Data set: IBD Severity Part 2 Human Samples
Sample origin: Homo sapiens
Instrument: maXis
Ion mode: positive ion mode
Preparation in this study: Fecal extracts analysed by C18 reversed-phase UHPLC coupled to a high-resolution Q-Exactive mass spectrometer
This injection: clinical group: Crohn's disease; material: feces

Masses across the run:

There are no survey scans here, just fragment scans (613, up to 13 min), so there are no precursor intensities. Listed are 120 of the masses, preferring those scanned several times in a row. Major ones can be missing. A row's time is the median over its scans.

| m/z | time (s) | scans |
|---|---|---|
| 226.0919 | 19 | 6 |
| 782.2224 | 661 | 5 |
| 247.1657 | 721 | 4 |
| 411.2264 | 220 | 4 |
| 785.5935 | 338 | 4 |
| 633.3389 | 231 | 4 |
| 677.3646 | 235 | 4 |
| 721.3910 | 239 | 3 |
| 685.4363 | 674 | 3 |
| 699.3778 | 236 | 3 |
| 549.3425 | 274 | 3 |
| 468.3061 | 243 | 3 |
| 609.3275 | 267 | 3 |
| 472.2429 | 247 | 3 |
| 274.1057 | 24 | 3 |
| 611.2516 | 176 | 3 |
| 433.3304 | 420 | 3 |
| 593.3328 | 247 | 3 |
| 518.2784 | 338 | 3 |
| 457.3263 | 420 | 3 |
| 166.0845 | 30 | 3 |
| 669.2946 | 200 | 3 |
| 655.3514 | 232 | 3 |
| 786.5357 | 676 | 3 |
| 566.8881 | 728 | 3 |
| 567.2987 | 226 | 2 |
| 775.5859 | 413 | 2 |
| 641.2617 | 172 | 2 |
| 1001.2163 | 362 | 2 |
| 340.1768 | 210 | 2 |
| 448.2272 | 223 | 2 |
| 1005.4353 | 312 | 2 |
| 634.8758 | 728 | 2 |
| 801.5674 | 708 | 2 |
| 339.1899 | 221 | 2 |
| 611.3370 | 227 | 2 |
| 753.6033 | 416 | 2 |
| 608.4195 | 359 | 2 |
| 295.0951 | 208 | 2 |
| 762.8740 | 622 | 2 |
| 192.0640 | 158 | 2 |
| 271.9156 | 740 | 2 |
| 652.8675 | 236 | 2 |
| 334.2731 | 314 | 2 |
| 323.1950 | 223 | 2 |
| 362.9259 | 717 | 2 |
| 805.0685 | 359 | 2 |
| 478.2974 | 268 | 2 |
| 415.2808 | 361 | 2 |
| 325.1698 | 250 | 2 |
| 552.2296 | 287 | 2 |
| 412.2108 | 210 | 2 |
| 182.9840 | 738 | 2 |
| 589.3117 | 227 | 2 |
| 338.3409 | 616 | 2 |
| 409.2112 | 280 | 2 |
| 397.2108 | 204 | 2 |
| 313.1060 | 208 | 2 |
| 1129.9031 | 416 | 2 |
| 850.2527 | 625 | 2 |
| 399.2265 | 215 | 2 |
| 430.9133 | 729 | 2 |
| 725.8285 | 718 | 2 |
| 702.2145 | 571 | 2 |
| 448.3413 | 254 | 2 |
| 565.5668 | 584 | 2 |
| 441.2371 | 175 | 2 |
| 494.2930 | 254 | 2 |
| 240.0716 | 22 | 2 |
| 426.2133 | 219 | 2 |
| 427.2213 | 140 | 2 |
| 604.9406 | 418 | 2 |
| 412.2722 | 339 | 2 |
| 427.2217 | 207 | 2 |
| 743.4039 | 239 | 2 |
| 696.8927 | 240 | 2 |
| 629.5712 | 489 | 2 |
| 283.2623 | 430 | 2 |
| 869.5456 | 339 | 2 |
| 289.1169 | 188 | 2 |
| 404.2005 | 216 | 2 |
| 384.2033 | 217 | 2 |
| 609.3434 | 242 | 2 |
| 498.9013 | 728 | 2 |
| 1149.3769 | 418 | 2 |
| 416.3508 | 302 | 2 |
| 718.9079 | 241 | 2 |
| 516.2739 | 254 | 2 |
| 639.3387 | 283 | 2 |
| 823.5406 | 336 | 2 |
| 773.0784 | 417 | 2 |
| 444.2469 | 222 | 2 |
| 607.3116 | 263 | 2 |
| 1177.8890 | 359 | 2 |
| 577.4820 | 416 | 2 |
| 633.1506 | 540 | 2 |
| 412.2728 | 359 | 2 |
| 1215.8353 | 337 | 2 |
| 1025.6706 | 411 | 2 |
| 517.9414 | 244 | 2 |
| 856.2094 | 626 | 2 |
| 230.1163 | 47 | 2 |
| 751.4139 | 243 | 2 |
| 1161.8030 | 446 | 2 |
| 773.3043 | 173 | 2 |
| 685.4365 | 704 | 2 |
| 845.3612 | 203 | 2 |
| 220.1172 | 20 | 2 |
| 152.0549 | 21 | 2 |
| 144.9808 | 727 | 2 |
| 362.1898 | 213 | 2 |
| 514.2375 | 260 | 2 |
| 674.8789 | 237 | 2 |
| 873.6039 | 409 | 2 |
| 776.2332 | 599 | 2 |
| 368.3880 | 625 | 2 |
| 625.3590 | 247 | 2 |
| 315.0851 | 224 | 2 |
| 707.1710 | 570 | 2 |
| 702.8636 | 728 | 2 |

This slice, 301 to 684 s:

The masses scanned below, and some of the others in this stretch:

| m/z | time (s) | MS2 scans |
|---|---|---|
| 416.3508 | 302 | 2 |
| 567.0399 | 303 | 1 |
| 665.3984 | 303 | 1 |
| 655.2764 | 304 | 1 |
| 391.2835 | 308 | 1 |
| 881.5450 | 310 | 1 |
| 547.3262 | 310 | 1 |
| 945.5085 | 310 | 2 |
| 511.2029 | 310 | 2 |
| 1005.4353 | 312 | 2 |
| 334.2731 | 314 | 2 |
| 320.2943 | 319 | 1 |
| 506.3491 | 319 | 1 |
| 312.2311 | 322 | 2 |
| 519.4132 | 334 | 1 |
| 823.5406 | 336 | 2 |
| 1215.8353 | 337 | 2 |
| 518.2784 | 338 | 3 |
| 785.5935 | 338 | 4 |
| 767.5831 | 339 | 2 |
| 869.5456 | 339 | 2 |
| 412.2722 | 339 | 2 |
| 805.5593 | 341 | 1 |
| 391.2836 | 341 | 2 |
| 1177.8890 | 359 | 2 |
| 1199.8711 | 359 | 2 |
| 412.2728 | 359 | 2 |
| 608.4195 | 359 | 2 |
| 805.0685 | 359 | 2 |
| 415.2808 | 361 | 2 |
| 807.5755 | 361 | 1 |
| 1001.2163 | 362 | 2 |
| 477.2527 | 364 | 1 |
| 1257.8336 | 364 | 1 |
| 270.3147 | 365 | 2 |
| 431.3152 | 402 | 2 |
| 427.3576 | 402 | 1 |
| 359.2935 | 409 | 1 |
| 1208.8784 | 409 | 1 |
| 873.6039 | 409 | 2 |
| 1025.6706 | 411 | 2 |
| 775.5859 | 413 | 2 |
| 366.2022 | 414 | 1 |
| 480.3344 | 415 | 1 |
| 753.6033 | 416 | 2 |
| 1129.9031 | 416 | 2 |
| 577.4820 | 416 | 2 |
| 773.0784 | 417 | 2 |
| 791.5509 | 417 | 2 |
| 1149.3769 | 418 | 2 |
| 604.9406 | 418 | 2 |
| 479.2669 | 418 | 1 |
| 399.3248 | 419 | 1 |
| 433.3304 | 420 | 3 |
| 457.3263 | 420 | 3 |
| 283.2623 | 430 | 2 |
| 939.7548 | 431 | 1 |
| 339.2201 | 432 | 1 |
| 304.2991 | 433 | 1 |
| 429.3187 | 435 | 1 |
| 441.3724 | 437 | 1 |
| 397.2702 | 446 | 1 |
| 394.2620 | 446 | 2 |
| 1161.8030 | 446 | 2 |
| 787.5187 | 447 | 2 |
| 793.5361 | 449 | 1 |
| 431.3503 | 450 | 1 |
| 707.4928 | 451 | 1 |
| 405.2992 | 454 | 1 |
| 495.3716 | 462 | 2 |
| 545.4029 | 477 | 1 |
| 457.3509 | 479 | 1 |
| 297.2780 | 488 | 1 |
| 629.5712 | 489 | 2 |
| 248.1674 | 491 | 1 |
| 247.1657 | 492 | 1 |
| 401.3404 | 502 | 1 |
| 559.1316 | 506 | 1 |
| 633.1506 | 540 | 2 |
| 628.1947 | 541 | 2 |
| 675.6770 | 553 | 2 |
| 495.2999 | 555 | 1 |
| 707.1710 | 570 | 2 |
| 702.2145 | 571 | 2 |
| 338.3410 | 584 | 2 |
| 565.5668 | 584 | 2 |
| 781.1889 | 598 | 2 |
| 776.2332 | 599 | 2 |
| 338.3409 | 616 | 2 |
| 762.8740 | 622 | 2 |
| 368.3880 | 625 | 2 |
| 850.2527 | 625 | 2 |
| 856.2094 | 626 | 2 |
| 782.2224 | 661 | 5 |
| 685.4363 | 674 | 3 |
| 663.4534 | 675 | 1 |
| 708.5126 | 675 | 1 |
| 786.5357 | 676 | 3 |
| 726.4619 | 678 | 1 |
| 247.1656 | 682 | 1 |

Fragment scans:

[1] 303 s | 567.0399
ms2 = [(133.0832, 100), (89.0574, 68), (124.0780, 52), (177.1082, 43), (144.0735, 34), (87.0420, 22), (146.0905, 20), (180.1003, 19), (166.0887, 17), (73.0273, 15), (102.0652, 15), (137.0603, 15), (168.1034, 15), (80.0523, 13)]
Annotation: Low-mass fragments fit 89.0574 C4H9O2+, 87.0420 C4H7O2+, 73.0273 C3H5O2+. Commonly read as 89.0574 (polyethylene glycol unit), though other structures fit. Formula: undetermined. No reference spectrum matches.

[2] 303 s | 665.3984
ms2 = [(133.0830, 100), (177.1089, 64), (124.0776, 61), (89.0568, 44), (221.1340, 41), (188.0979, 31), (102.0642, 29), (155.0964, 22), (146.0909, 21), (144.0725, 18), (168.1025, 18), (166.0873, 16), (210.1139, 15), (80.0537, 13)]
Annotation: Formula: undetermined. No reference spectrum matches.

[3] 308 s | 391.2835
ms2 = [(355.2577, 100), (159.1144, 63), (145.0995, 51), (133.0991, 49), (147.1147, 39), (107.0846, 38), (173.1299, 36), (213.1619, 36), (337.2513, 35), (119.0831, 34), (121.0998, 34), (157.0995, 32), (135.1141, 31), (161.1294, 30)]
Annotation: C24H39O4+; most likely C24H38O4 as [M+H]+. No structure assigned. (p = 0.78).
Peak assignments:
  107.0846: C8H11+
  119.0831: C9H11+
  121.0998: C9H13+
  133.0991: C10H13+
  135.1141: C10H15+
  145.0995: C11H13+
  147.1147: C11H15+
  157.0995: C12H13+
  159.1144: C12H15+
  161.1294: C12H17+
  173.1299: C13H17+
  213.1619: C16H21+
  337.2513: C24H33O+ loss of 3 H2O
  355.2577: C24H35O2+ loss of 2 H2O
Chance of each structure:
  CC(CCC(=O)O)C1CCC2C3CC(=O)C4CC(O)CCC4(C)C3CCC12C as [M+H]+ (0.16)
  3beta,7beta-Dihydroxychol-5-en-24-oic Acid, CC(CCC(=O)O)C1CCC2C3C(O)C=C4CC(O)CCC4(C)C3CCC12C as [M+H]+ (0.06)
  Muricholic acid, CC(CCC(=O)O)C1CCC2C3C(O)C(O)C4CC(O)CCC4(C)C3CCC12C as [M+H-H2O]+ (0.04)
  12alpha-hydroxy-3-oxo-5beta-cholan-24-oate, CC(CCC(=O)O)C1CCC2C3CCC4CC(=O)CCC4(C)C3CC(O)C12C as [M+H]+ (0.04)
  none of these (0.70)

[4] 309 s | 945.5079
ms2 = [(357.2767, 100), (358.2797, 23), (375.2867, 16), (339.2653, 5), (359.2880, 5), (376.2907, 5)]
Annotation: Composition C48H81O14S2+; not identified further. (p = 0.99). Class: Steroids and steroid derivatives.
Peak assignments:
  359.2880: C24H39O2+
Chance of each structure for C24H40O7S [2M+H]+:
  Ursodeoxycholic acid 3-sulfate, CC(CCC(=O)O)C1CCC2C3C(O)CC4CC(OS(=O)(=O)O)CCC4(C)C3CCC12C (0.13)
  CC(CCC(=O)O)C1CCC2C3CCC4CC(OS(=O)(=O)O)CCC4(C)C3CC(O)C12C (0.12)
  deoxycholic acid 12-sulfate, CC(CCC(=O)O)C1CCC2C3CCC4CC(O)CCC4(C)C3CC(OS(=O)(=O)O)C12C (0.06)
  Chenodeoxycholic acid sulfate, CC(CCC(=O)O)C1CCC2C3C(OS(=O)(=O)O)CC4CC(O)CCC4(C)C3CCC12C (0.04)
  none of these (0.65)

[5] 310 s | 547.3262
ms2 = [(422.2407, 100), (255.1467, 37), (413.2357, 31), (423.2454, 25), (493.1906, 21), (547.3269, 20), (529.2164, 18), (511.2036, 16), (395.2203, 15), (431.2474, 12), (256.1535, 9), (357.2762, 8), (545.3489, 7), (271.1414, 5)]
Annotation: C32H43N4O4+; most likely C32H42N4O4 as [M+H]+. No structure assigned. (p = 0.74).
Peak assignments:
  255.1467: C16H19N2O+
  256.1535: C13H22NO4+
  271.1414: C16H19N2O2+
  357.2762: C24H37O2+
  413.2357: C24H33N2O4+
  431.2474: C31H31N2+
  547.3269: precursor

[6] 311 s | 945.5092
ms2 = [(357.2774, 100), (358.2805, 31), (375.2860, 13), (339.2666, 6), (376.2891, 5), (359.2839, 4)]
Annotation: Composition C48H81O14S2+; not identified further. (p = 0.99). Class: Steroids and steroid derivatives.
Chance of each structure for C24H40O7S [2M+H]+:
  Ursodeoxycholic acid 3-sulfate, CC(CCC(=O)O)C1CCC2C3C(O)CC4CC(OS(=O)(=O)O)CCC4(C)C3CCC12C (0.13)
  CC(CCC(=O)O)C1CCC2C3CCC4CC(OS(=O)(=O)O)CCC4(C)C3CC(O)C12C (0.12)
  deoxycholic acid 12-sulfate, CC(CCC(=O)O)C1CCC2C3CCC4CC(O)CCC4(C)C3CC(OS(=O)(=O)O)C12C (0.06)
  Chenodeoxycholic acid sulfate, CC(CCC(=O)O)C1CCC2C3C(OS(=O)(=O)O)CC4CC(O)CCC4(C)C3CCC12C (0.04)
  none of these (0.65)

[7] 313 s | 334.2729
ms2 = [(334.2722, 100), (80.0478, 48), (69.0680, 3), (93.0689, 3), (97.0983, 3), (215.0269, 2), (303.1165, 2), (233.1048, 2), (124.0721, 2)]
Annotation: [M]+ of C21H36NO2; probably 16-pyridin-1-ium-1-ylhexadecanoic acid, O=C(O)CCCCCCCCCCCCCCC[n+]1ccccc1 or a near isomer. (p = 0.71).
Peak assignments:
  69.0680: C5H9+
  80.0478: C5H6N+
  93.0689: C7H9+
  334.2722: precursor

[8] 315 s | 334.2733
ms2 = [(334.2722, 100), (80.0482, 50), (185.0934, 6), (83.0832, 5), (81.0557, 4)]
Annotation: Composition C21H36NO2+; not identified further. (p = 0.99).
Peak assignments:
  80.0482: C5H6N+
  83.0832: C6H11+
  334.2722: precursor

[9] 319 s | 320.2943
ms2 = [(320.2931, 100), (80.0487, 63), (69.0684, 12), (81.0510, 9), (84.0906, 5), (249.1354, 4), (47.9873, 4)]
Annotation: C21H38NO+; most likely C21H38NO as [M]+. No structure assigned. (p = 0.82).
Peak assignments:
  69.0684: C5H9+
  80.0487: C5H6N+
  320.2931: precursor
Chance of each structure for C21H38NO [M]+:
  16-pyridin-1-ium-1-ylhexadecan-1-ol, OCCCCCCCCCCCCCCCC[n+]1ccccc1 (0.16)
  none of these (0.84)

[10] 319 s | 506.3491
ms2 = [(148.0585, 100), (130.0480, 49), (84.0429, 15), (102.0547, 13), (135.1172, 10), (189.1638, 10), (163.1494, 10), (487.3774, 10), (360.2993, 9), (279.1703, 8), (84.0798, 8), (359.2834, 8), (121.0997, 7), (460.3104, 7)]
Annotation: C29H48NO6+; most likely C29H47NO6 as [M+H]+. No structure assigned. (p = 0.87). Class: Steroids and steroid derivatives.
Peak assignments:
  84.0429: C4H6NO+
  84.0798: C5H10N+
  102.0547: C4H8NO2+
  121.0997: C9H13+
  130.0480: C5H8NO3+
  135.1172: C10H15+
  148.0585: C5H10NO4+
  189.1638: C14H21+
Chance of each structure for C29H47NO6 [M+H]+:
  glutamylolithocholic acid, CC(CCC(=O)NC(CCC(=O)O)C(=O)O)C1CCC2C3CCC4CC(O)CCC4(C)C3CCC12C (0.45)
  none of these (0.55)

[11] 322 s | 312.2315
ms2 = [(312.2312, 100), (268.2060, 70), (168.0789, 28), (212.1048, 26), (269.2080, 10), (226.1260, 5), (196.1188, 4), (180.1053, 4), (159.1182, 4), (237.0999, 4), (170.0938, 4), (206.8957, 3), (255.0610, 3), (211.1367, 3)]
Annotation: Composition C21H30NO+; not identified further. (p = 0.94).
Peak assignments:
  168.0789: C12H10N+
  170.0938: C12H12N+
  212.1048: C14H14NO+
  268.2060: C19H26N+ loss of C2H4O
  312.2312: precursor

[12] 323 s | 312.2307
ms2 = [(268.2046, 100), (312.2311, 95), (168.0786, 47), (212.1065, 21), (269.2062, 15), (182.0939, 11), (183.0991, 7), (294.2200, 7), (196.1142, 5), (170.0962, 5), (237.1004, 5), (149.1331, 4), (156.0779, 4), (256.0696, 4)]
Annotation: Composition C21H30NO+; not identified further. (p = 0.94).
Peak assignments:
  156.0779: C11H10N+
  168.0786: C12H10N+
  170.0962: C12H12N+
  182.0939: C13H12N+
  212.1065: C14H14NO+
  268.2046: C19H26N+ loss of C2H4O
  294.2200: C21H28N+ loss of H2O
  312.2311: precursor

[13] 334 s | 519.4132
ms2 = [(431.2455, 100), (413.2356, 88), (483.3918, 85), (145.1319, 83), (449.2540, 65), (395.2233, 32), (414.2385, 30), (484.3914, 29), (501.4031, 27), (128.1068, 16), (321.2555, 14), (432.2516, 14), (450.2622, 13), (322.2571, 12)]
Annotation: C31H55N2O4+; most likely C31H54N2O4 as [M+H]+. No structure assigned. Much of the strong signal is not assigned to this ion.

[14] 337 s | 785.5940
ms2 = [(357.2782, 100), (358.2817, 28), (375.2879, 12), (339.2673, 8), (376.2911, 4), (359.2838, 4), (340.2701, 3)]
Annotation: Composition C48H81O8+; not identified further. (p = 0.99). Class: Steroids and steroid derivatives.
Peak assignments:
  339.2673: C24H35O+
  357.2782: C24H37O2+
  375.2879: C24H39O3+

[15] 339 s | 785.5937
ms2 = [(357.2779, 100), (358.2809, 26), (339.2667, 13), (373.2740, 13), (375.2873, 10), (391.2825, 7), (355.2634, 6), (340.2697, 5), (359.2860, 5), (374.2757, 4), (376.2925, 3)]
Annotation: Composition C48H81O8+; not identified further. (p = 1.00). Class: Steroids and steroid derivatives.
Peak assignments:
  339.2667: C24H35O+
  355.2634: C24H35O2+
  357.2779: C24H37O2+
  373.2740: C24H37O3+
  375.2873: C24H39O3+
  391.2825: C24H39O4+

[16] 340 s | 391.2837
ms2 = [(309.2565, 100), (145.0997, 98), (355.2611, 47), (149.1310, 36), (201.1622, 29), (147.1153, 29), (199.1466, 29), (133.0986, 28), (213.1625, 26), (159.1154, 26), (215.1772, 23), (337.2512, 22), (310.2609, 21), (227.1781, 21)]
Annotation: [M+H]+ of 12-Ketolithocholic acid (C24H38O4); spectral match. CC(CCC(=O)O)C1CCC2C3CCC4CC(O)CCC4(C)C3CC(=O)C12C. Class: Lipids and lipid-like molecules / Steroids and steroid derivatives.
Peak assignments:
  133.0986: C10H13+
  145.0997: C11H13+
  147.1153: C11H15+
  149.1310: C11H17+
  159.1154: C12H15+
  199.1466: C15H19+
  201.1622: C15H21+
  213.1625: C16H21+
  215.1772: C16H23+
  227.1781: C17H23+
  309.2565: C23H33+
  337.2512: C24H33O+ loss of 3 H2O
  355.2611: C24H35O2+ loss of 2 H2O

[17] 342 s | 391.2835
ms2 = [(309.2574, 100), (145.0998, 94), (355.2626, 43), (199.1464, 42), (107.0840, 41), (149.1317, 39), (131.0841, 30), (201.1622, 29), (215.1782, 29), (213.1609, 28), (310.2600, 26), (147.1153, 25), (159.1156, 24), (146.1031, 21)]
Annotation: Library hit: 12-Ketolithocholic acid; C24H38O4; [M+H]+; CC(CCC(=O)O)C1CCC2C3CCC4CC(O)CCC4(C)C3CC(=O)C12C.
Peak assignments:
  107.0840: C8H11+
  131.0841: C10H11+
  145.0998: C11H13+
  147.1153: C11H15+
  149.1317: C11H17+
  159.1156: C12H15+
  199.1464: C15H19+
  201.1622: C15H21+
  213.1609: C16H21+
  215.1782: C16H23+
  309.2574: C23H33+
  355.2626: C24H35O2+ loss of 2 H2O

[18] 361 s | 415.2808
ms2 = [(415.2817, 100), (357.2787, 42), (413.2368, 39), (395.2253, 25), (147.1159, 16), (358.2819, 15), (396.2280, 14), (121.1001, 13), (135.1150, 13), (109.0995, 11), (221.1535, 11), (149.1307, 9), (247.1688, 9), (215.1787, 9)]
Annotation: [M+Na]+ of C24H40O4: ChenoDeoxyCholic acid, CC(CCC(=O)O)C1CCC2C3C(O)CC4CC(O)CCC4(C)C3CCC12C, or an isomer much like it. (p = 0.94). Class: Steroids and steroid derivatives.
Peak assignments:
  109.0995: C8H13+
  121.1001: C9H13+
  135.1150: C10H15+
  147.1159: C11H15+
  149.1307: C11H17+
  215.1787: C16H23+
  221.1535: C14H21O2+
  247.1688: C16H23O2+
  357.2787: C24H37O2+
  415.2817: precursor

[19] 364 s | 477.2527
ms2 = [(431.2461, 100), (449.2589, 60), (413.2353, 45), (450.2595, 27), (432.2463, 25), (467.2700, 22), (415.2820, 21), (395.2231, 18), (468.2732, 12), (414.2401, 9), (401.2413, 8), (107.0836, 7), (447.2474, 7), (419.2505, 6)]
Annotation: Mass differences fit CH2O2 to 431.2461, CH2O2 + H2O to 413.2353. Formula: undetermined. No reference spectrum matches.

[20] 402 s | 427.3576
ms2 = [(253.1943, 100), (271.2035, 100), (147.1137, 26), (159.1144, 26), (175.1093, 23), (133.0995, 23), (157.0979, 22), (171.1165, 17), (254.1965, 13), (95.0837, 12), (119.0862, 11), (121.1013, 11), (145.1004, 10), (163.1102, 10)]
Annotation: Best ion formula, uncertain: C29H47O2+. (p = 0.76). Class: Steroids and steroid derivatives.
Peak assignments:
  95.0837: C7H11+
  121.1013: C9H13+
  133.0995: C10H13+
  145.1004: C11H13+
  159.1144: C12H15+
  163.1102: C11H15O+
  171.1165: C13H15+
  175.1093: C12H15O+
  253.1943: C19H25+
  271.2035: C19H27O+

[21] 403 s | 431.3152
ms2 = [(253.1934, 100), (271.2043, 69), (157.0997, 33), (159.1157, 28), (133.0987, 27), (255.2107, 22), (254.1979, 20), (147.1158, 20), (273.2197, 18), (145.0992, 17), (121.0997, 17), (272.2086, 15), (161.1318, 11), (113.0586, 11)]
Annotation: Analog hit: diosgenin | CC1CCC2(OC1)OC1CC3C4CC=C5CC(O)CCC5(C)C4CCC3(C)C1C2C | [M+H]+ | delta +15.9949 | +O. Likely C27H42O4, observed as [M+H]+. Suggests an extra oxygen (hydroxylated or oxidized form). The scaffold is a hypothesis.
Peak assignments:
  121.0997: C9H13+
  133.0987: C10H13+
  145.0992: C11H13+
  147.1158: C11H15+
  157.0997: C12H13+
  159.1157: C12H15+
  161.1318: C12H17+
  253.1934: C19H25+
  271.2043: C19H27O+

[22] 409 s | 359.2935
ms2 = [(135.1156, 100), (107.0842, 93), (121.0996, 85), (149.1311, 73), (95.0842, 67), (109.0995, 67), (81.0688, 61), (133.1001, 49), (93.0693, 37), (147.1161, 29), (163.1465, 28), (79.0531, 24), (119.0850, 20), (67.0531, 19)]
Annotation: C24H40O3, seen as [M+H-H2O]+. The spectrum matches Lithocholic acid, CC(CCC(=O)O)C1CCC2C3CCC4CC(O)CCC4(C)C3CCC12C (MSI level 2). Compound class: Steroids and steroid derivatives.
Peak assignments:
  67.0531: C5H7+
  79.0531: C6H7+
  81.0688: C6H9+
  93.0693: C7H9+
  95.0842: C7H11+
  107.0842: C8H11+
  109.0995: C8H13+
  119.0850: C9H11+
  121.0996: C9H13+
  133.1001: C10H13+
  135.1156: C10H15+
  147.1161: C11H15+
  149.1311: C11H17+
  163.1465: C12H19+

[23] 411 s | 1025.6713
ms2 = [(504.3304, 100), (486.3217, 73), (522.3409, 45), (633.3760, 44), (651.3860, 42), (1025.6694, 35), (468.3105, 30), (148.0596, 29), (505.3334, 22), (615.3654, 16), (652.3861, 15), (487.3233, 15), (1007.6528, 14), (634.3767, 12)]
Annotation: Best ion formula, uncertain: C62H91N2O10+. What was isolated is the M+2 isotope of that ion. (p = 0.54)

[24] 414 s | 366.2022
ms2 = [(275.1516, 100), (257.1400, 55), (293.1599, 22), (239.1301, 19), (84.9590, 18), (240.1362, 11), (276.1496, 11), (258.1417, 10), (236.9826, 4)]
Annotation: Tentatively Piperolein B, O=C(CCCCCCC=Cc1ccc2c(c1)OCO2)N1CCCCC1 (C21H29NO3, [M+Na]+). This ion alone may not settle the call. (p = 0.63).
Peak assignments:
  240.1362: C16H18NO+

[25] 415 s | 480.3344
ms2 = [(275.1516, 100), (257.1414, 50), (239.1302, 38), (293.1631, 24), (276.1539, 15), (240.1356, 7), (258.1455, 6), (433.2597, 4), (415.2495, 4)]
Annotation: Ranked ion formulas (unconfirmed): C24H50NO6S+ 0.21. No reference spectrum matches.

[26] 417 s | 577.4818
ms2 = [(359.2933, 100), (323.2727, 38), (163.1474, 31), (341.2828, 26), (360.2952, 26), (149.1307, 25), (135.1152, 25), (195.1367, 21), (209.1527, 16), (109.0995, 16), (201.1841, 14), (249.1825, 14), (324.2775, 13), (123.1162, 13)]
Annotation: Best ion formula, uncertain: C36H65O5+. The call may need more than this one scan. (p = 0.71).
Peak assignments:
  109.0995: C8H13+
  123.1162: C9H15+
  135.1152: C10H15+
  149.1307: C11H17+
  163.1474: C12H19+
  195.1367: C12H19O2+
  201.1841: C12H25O2+
  209.1527: C13H21O2+
  249.1825: C16H25O2+
  359.2933: C24H39O2+

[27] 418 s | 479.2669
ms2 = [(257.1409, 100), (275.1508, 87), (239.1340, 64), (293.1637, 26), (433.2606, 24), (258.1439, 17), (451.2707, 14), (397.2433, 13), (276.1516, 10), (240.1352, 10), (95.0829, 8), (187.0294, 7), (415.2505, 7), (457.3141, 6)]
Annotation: Mass differences fit CO to 451.2707, CH2O2 to 433.2606. Formula: undetermined. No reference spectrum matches.

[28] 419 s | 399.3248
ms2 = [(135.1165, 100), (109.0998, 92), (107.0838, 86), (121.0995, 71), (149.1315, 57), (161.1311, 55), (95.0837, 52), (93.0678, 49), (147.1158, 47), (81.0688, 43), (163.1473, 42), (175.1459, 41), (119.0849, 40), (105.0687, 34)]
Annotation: Composition C27H43O2+; not identified further. (p = 1.00). Class: Steroids and steroid derivatives.
Peak assignments:
  81.0688: C6H9+
  93.0678: C7H9+
  95.0837: C7H11+
  105.0687: C8H9+
  107.0838: C8H11+
  109.0998: C8H13+
  119.0849: C9H11+
  121.0995: C9H13+
  135.1165: C10H15+
  147.1158: C11H15+
  149.1315: C11H17+
  161.1311: C12H17+
  163.1473: C12H19+
  175.1459: C13H19+

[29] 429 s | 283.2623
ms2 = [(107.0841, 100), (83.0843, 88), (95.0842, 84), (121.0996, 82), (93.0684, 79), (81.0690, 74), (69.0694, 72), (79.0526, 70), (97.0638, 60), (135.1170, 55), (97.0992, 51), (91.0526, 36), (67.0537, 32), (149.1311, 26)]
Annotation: Composition C18H35O2+; not identified further. (p = 1.00).
Peak assignments:
  67.0537: C5H7+
  69.0694: C5H9+
  79.0526: C6H7+
  81.0690: C6H9+
  83.0843: C6H11+
  91.0526: C7H7+
  93.0684: C7H9+
  95.0842: C7H11+
  97.0638: C6H9O+
  97.0992: C7H13+
  107.0841: C8H11+
  121.0996: C9H13+
  135.1170: C10H15+
  149.1311: C11H17+

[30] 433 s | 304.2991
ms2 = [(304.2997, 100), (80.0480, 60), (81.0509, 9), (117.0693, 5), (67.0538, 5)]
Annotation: Composition C21H38N+; not identified further. (p = 1.00).
Peak assignments:
  67.0538: C5H7+
  80.0480: C5H6N+
  117.0693: C9H9+
  304.2997: precursor

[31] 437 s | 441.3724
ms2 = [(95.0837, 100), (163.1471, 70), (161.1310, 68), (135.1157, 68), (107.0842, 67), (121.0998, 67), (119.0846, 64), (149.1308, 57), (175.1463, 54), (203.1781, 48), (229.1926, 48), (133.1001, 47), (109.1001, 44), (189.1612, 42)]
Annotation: Composition C30H49O2+; not identified further. (p = 1.00). Class: Prenol lipids.
Peak assignments:
  95.0837: C7H11+
  107.0842: C8H11+
  109.1001: C8H13+
  119.0846: C9H11+
  121.0998: C9H13+
  133.1001: C10H13+
  135.1157: C10H15+
  149.1308: C11H17+
  161.1310: C12H17+
  163.1471: C12H19+
  175.1463: C13H19+
  189.1612: C14H21+
  203.1781: C15H23+
  229.1926: C17H25+

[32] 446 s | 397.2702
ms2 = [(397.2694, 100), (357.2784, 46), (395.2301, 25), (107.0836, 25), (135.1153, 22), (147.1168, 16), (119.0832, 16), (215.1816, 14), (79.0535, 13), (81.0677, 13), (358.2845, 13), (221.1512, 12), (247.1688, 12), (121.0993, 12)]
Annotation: Formula: undetermined. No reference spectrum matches.

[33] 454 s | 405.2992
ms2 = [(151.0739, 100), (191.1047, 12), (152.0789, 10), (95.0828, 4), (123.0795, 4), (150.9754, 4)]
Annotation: [M+H]+ of C25H40O4; probably 11'-Carboxy-gamma-chromanol, Cc1c(O)cc2c(c1C)OC(C)(CCCC(C)CCCC(C)CCC(=O)O)CC2 or a near isomer. (p = 0.70). Class: Prenol lipids.
Peak assignments:
  151.0739: C9H11O2+
  191.1047: C12H15O2+

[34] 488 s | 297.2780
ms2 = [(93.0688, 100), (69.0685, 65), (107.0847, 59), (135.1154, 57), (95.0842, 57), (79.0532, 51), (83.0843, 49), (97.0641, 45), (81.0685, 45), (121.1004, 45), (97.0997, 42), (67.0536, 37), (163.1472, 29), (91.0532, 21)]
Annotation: Composition C19H37O2+; not identified further. (p = 1.00). Class: Fatty Acyls.
Peak assignments:
  67.0536: C5H7+
  69.0685: C5H9+
  79.0532: C6H7+
  81.0685: C6H9+
  83.0843: C6H11+
  91.0532: C7H7+
  93.0688: C7H9+
  95.0842: C7H11+
  97.0641: C6H9O+
  97.0997: C7H13+
  107.0847: C8H11+
  121.1004: C9H13+
  135.1154: C10H15+
  163.1472: C12H19+

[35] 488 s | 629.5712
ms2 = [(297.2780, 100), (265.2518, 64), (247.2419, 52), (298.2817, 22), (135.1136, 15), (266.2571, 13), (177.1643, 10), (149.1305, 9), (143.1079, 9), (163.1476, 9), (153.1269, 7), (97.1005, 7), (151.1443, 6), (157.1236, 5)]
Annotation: Composition C38H77O6+; not identified further. (p = 0.99). Class: Fatty Acyls.
Peak assignments:
  97.1005: C7H13+
  149.1305: C11H17+
  153.1269: C10H17O+
  163.1476: C12H19+
  247.2419: C18H31+
  265.2518: C18H33O+
  297.2780: C19H37O2+

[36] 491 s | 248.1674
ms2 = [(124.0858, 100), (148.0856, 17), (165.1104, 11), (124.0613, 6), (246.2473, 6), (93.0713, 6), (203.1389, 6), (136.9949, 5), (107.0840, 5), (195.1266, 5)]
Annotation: Best ion formula, uncertain: C12H19N6+. What was isolated is the M+1 isotope of that ion. (p = 0.67)

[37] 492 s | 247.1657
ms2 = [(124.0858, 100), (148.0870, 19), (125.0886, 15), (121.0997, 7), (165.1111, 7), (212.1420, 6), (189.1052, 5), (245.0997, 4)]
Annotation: Best ion formula, uncertain: C12H19N6+. (p = 0.74).
Peak assignments:
  124.0858: C6H10N3+
  148.0870: C8H10N3+ loss of C4H9N3
  165.1111: C8H13N4+ loss of C4H6N2

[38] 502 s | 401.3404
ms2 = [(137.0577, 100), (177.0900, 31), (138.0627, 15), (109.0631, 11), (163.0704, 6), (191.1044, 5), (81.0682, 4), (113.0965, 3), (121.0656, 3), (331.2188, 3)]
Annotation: Composition C27H45O2+; not identified further. (p = 0.99).
Peak assignments:
  81.0682: C6H9+
  109.0631: C7H9O+
  137.0577: C8H9O2+
  177.0900: C11H13O2+
  191.1044: C12H15O2+

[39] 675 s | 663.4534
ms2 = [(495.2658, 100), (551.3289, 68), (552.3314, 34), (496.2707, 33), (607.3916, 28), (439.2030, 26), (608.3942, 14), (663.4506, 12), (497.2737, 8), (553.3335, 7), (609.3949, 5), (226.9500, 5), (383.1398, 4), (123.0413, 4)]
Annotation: Tris(2,4-di-tert-butylphenyl)phosphate, C42H63O4P, [M+H]+, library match (level 2). SMILES CC(C)(C)c1ccc(OP(=O)(Oc2ccc(C(C)(C)C)cc2C(C)(C)C)Oc2ccc(C(C)(C)C)cc2C(C)(C)C)c(C(C)(C)C)c1.
Peak assignments:
  383.1398: C22H24O4P+
  439.2030: C26H32O4P+
  495.2658: C30H40O4P+
  551.3289: C34H48O4P+
  607.3916: C38H56O4P+ loss of C4H8
  663.4506: precursor

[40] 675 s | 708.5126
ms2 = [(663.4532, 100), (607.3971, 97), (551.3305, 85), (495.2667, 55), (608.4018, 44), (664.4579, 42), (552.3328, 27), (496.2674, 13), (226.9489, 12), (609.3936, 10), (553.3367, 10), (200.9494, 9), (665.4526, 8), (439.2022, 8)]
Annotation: Mass differences fit C2H7N to 663.4532. Ranked ion formulas (unconfirmed): C37H75NO9P+ 0.22. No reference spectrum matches.

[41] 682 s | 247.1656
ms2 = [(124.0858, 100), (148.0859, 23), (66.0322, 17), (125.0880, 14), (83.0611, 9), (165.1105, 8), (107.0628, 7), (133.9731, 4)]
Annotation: Best ion formula, uncertain: C12H19N6+. (p = 0.74).
Peak assignments:
  66.0322: C4H4N+
  83.0611: C4H7N2+
  124.0858: C6H10N3+
  148.0859: C8H10N3+ loss of C4H9N3
  165.1105: C8H13N4+ loss of C4H6N2

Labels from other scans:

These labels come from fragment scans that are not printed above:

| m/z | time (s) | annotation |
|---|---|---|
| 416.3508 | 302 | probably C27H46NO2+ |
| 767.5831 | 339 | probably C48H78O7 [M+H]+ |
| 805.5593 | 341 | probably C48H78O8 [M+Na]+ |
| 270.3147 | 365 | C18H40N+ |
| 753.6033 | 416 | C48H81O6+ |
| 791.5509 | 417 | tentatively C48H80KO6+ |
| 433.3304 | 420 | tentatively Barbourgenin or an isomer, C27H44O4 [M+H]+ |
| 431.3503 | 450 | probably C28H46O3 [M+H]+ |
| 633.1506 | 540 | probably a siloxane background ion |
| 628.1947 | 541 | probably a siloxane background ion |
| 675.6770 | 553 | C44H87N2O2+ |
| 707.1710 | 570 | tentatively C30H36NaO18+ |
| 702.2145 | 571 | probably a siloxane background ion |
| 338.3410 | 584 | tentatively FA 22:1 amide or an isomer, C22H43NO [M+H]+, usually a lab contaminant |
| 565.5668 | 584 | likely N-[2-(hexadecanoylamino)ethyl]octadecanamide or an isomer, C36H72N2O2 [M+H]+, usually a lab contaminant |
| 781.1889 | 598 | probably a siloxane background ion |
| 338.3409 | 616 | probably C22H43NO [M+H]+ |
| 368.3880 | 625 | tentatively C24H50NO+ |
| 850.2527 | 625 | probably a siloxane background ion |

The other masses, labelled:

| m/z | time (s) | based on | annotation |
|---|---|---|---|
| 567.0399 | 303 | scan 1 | unlabelled |
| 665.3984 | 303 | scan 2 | unlabelled |
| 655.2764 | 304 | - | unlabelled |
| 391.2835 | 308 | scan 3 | probably C24H38O4 [M+H]+ |
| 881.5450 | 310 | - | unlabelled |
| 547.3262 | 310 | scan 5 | probably C32H42N4O4 [M+H]+ |
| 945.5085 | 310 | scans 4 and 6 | C48H81O14S2+ |
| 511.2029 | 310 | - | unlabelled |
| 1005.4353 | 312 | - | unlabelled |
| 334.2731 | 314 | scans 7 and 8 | likely 16-pyridin-1-ium-1-ylhexadecanoic acid or an isomer, C21H36NO2 [M]+ |
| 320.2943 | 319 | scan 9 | probably C21H38NO [M]+ |
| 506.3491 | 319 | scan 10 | probably C29H47NO6 [M+H]+ |
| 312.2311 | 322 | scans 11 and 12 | C21H30NO+ |
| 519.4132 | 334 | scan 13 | probably C31H54N2O4 [M+H]+ (the spectrum may be mixed) |
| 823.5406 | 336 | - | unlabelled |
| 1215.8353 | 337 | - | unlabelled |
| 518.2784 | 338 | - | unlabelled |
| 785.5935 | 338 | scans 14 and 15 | C48H81O8+ |
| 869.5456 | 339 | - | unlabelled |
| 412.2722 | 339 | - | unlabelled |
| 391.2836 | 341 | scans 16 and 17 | putatively 12-Ketolithocholic acid, C24H38O4 [M+H]+ |
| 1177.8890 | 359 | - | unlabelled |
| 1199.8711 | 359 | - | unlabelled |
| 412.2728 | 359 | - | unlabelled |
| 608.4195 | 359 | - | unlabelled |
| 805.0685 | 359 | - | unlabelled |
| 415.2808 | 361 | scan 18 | ChenoDeoxyCholic acid or an isomer, C24H40O4 [M+Na]+ |
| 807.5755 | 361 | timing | probably [2M+Na]+ of the molecule that gives 415.2808 (ChenoDeoxyCholic acid or an isomer) |
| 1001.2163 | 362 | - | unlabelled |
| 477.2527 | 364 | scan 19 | unlabelled |
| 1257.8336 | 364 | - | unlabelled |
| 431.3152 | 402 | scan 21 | probably C27H42O4 [M+H]+ |
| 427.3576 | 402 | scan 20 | tentatively C29H47O2+ |
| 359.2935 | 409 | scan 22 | putatively Lithocholic acid, C24H40O3 [M+H-H2O]+ |
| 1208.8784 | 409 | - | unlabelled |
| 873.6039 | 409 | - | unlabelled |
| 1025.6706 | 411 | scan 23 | perhaps an isotope peak of C62H91N2O10+ |
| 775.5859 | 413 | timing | probably [2M+Na]+ of the molecule that gives 359.2935 (putatively Lithocholic acid) |
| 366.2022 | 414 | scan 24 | tentatively Piperolein B, C21H29NO3 [M+Na]+ |
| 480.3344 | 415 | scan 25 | unlabelled |
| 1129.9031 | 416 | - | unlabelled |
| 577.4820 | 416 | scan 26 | tentatively C36H65O5+ |
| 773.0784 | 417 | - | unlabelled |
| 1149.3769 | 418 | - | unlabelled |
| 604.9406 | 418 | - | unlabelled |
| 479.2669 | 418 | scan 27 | unlabelled |
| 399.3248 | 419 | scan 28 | C27H43O2+ |
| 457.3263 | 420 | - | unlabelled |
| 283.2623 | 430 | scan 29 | C18H35O2+ |
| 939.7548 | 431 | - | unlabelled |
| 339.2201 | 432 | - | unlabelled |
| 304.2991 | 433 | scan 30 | C21H38N+ |
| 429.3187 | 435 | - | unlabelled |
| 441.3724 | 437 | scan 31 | C30H49O2+ |
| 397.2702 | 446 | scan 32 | unlabelled |
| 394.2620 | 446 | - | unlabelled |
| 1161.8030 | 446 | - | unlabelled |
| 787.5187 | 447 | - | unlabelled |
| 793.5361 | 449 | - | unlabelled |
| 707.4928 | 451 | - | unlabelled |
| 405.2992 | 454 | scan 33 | likely 11'-Carboxy-gamma-chromanol or an isomer, C25H40O4 [M+H]+ |
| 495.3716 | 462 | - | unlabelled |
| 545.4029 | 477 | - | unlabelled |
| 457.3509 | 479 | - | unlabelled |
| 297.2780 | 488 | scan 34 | C19H37O2+ |
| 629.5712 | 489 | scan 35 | C38H77O6+ |
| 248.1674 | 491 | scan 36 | perhaps an isotope peak of C12H19N6+ |
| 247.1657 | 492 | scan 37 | tentatively C12H19N6+ |
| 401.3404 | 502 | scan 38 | C27H45O2+ |
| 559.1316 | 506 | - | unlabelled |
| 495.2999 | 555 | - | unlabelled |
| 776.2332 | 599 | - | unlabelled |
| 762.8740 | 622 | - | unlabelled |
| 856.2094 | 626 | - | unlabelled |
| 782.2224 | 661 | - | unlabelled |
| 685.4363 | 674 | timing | probably [M+Na]+ of the molecule that gives 663.4534 (putatively Tris(2,4-di-tert-butylphenyl)phosphate), usually a lab contaminant |
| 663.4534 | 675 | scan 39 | putatively Tris(2,4-di-tert-butylphenyl)phosphate, C42H63O4P [M+H]+, usually a lab contaminant |
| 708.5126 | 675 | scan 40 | unlabelled |
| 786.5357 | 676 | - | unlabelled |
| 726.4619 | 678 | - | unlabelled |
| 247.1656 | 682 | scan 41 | tentatively C12H19N6+ |

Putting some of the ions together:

- At 361 s, 2 masses probably come from one molecule, ChenoDeoxyCholic acid or an isomer (C24H40O4): 415.2808 [M+Na]+ and 807.5755 [2M+Na]+.
- At 409 s, 2 masses probably come from one molecule, putatively Lithocholic acid (C24H40O3): 359.2935 [M+H-H2O]+ and 775.5859 [2M+Na]+.
- At 675 s, 2 masses probably come from one molecule, putatively Tris(2,4-di-tert-butylphenyl)phosphate (C42H63O4P), usually a lab contaminant: 663.4534 [M+H]+ and 685.4363 [M+Na]+.